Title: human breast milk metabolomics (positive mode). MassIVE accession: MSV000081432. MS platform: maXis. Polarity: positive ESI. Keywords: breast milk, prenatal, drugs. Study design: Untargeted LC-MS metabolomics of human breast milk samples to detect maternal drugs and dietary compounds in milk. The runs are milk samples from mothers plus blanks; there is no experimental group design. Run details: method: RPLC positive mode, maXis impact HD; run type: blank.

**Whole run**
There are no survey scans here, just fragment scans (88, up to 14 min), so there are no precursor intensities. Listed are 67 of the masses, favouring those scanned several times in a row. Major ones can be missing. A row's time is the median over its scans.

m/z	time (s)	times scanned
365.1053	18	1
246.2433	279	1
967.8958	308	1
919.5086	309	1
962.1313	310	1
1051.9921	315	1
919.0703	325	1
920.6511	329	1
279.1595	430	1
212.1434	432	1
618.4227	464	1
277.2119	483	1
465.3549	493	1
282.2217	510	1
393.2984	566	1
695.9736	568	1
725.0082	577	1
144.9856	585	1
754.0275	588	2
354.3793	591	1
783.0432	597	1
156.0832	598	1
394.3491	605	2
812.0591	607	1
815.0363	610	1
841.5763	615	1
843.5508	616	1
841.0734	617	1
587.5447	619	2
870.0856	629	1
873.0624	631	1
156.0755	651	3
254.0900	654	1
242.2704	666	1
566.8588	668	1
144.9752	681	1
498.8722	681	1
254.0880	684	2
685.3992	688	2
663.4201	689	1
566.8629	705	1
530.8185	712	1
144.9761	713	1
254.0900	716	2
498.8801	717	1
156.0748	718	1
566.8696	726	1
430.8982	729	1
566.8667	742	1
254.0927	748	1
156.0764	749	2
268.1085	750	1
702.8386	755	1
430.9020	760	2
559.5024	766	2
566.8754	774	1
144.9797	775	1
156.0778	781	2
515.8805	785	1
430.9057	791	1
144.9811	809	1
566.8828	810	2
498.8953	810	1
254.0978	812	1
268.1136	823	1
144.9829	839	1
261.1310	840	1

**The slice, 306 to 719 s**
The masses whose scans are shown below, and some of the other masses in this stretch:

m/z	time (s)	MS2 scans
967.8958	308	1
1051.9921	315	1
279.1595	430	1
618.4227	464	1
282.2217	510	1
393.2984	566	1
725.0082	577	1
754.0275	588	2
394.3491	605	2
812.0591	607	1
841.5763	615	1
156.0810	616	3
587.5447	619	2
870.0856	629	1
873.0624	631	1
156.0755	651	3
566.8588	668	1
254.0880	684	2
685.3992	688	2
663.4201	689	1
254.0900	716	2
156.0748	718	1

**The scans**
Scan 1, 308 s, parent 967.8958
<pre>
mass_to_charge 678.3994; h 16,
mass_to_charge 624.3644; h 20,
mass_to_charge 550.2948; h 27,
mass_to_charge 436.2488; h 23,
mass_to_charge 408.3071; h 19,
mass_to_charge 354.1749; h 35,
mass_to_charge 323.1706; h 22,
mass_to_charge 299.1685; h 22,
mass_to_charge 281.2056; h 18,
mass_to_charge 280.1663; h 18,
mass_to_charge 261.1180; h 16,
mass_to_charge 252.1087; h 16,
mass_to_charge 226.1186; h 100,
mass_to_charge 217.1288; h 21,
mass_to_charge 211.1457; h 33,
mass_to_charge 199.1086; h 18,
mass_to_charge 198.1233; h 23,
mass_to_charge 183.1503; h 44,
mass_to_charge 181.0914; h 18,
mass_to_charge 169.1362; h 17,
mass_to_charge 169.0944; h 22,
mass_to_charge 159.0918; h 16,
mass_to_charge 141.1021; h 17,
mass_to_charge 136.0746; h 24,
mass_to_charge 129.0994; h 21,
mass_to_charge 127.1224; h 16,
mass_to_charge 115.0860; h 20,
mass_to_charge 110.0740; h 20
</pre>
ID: Low-mass fragments fit 127.1224 C7H15N2+, 115.0860 C5H11N2O+.

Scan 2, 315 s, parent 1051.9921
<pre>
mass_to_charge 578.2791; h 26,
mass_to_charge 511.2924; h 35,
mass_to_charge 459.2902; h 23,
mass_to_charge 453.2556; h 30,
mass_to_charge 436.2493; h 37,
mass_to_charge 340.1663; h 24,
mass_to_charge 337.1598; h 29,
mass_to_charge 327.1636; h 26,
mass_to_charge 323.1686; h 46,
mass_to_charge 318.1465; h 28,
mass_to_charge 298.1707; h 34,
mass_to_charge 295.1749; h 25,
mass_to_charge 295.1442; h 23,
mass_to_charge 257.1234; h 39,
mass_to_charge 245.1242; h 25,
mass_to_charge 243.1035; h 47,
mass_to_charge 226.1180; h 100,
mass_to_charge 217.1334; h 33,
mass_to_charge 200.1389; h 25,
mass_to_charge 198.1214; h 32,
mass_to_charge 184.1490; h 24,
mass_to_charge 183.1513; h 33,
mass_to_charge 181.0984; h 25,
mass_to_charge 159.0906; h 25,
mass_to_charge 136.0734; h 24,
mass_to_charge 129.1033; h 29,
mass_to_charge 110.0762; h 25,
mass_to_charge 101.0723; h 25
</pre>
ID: Low-mass fragments fit 101.0723 C4H9N2O+.

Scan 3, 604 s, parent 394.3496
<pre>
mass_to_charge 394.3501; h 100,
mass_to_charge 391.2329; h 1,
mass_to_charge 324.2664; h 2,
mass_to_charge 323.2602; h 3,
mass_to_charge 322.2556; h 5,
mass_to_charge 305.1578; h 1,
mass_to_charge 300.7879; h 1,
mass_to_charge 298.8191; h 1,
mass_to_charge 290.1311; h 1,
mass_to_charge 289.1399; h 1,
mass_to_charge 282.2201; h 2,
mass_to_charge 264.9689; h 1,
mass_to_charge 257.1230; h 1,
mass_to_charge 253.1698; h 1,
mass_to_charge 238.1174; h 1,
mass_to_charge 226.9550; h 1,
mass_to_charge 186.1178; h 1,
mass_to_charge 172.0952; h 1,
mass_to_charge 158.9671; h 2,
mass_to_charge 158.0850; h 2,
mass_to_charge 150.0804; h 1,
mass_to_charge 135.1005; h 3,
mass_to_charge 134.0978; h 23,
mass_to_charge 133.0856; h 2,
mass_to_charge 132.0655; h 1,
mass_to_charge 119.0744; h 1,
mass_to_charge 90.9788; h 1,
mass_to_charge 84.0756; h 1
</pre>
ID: Tentatively DODPA, CC(C)(C)CC(C)(C)c1ccc(Nc2ccc(C(C)(C)CC(C)(C)C)cc2)cc1 or a related isomer (C28H43N, [M+H]+). Estimated probability 0.58. Likely class: Benzene and substituted derivatives.
Structure candidates for C28H43N [M+H]+, most likely first: DODPA, CC(C)(C)CC(C)(C)c1ccc(Nc2ccc(C(C)(C)CC(C)(C)C)cc2)cc1: 0.43; CCC(C)CC(C)(C)c1ccc(Nc2ccc(C(C)(C)CC(C)(C)C)cc2)cc1: 0.05; none of these: 0.52
Peak assignments: m/z 394.3501 C28H44N+ (precursor); m/z 324.2664 C23H34N+; m/z 322.2556 C23H32N+; m/z 282.2201 C20H28N+; m/z 134.0978 C9H12N+

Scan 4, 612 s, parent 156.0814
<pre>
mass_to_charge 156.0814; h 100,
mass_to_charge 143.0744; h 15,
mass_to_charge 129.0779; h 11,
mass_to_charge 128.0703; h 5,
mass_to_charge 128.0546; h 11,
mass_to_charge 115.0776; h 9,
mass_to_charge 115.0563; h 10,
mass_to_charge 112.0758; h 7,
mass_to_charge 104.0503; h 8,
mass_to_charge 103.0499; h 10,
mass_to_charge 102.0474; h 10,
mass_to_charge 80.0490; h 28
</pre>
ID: The ion is C11H10N+. This scan alone may not settle the call.

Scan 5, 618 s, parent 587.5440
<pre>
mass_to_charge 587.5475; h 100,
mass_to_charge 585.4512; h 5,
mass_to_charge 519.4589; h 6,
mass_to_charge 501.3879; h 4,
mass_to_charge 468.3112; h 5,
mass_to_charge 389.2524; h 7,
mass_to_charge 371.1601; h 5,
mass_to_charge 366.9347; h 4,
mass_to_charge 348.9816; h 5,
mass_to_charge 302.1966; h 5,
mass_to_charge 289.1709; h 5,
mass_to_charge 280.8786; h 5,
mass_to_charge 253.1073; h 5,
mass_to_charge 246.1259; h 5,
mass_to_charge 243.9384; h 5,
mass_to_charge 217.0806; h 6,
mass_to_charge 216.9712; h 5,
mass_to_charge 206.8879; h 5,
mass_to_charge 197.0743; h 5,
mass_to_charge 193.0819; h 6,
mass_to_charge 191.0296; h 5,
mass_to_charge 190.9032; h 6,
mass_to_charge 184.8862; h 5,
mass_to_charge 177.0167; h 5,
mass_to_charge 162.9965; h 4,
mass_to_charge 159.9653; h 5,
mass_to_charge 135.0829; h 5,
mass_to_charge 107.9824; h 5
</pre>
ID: Tentative composition C36H72N2NaO2+. This ion alone may not settle the call.

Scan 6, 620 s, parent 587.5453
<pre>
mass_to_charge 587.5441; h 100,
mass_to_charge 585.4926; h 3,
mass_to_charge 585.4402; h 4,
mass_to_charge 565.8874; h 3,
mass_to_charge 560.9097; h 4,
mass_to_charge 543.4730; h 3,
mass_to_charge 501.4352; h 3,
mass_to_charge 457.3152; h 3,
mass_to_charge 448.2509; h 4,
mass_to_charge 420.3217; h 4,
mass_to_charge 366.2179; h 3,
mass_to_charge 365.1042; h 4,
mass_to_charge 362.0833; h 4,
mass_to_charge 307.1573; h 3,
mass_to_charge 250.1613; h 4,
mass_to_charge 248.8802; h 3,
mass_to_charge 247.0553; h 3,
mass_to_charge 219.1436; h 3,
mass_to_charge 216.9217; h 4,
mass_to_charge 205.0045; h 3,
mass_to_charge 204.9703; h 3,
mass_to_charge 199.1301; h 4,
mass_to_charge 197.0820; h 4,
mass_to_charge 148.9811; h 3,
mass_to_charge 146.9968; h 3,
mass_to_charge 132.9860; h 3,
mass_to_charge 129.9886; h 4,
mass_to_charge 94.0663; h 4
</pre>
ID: The ion is C36H72N2NaO2+. This ion alone may not settle the call.

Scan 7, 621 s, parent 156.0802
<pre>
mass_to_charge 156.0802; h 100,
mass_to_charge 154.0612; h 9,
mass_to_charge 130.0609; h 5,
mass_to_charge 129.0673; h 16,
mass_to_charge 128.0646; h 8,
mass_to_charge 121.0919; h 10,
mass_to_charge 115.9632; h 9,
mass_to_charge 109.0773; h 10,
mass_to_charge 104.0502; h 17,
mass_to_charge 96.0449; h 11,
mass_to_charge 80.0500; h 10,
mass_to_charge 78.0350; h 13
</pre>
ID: Ion C11H10N+, likely [M+H]+ of C11H9N; structure open.

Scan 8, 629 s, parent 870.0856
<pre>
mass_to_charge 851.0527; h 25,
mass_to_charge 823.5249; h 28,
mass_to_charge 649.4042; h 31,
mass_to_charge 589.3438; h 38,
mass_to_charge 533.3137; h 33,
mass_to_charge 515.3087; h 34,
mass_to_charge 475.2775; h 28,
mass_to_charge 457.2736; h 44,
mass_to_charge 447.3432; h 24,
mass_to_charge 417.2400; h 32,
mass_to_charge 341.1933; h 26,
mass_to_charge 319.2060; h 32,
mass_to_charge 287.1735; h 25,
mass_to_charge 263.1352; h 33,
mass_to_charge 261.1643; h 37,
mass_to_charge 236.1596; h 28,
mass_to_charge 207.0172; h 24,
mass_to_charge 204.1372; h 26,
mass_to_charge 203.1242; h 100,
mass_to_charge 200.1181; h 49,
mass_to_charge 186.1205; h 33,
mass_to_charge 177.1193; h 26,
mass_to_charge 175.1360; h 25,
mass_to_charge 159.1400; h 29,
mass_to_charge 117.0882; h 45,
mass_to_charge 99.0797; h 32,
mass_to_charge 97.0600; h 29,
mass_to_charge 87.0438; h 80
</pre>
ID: Low-mass fragments fit 159.1400 C9H19O2+, 87.0438 C4H7O2+.

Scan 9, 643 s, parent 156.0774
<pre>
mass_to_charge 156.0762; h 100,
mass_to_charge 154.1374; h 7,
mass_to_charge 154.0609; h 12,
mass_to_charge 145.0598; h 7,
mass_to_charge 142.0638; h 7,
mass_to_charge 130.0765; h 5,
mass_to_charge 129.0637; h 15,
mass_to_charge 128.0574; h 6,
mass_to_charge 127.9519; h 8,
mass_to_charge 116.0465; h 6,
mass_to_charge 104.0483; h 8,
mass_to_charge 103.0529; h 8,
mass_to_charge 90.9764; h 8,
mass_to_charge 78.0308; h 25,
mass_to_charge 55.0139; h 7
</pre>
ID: Precursor loses C6H6 to 78.0308.

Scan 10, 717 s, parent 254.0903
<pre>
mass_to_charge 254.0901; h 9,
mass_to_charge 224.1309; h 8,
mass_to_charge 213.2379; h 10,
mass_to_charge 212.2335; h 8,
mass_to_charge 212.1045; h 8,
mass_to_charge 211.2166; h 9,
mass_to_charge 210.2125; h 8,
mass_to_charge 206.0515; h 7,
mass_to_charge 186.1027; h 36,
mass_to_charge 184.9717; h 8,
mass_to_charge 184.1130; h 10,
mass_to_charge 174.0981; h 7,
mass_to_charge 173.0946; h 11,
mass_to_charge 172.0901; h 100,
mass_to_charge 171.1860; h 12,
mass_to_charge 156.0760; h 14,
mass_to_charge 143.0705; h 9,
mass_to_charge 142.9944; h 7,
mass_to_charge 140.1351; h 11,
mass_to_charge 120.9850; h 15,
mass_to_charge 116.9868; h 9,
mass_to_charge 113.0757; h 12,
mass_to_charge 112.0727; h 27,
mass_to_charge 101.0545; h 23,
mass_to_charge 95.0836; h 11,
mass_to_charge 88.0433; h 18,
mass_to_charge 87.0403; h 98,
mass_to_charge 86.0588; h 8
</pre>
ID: Low-mass fragments fit 86.0588 C4H8NO+.

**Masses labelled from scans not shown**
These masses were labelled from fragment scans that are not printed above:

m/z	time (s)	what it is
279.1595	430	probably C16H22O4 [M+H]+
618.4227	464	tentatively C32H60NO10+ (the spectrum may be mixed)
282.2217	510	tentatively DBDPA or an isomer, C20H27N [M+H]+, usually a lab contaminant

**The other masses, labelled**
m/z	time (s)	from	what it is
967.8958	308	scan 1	unlabelled
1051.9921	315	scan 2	unlabelled
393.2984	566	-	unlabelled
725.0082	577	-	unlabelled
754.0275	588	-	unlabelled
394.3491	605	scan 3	tentatively DODPA or an isomer, C28H43N [M+H]+, usually a lab contaminant
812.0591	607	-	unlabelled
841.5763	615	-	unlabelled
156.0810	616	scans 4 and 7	probably C11H9N [M+H]+
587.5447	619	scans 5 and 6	tentatively C36H72N2NaO2+
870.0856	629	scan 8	unlabelled
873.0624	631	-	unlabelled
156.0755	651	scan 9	unlabelled
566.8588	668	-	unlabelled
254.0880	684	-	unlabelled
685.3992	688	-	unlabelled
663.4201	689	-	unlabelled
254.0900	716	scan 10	unlabelled
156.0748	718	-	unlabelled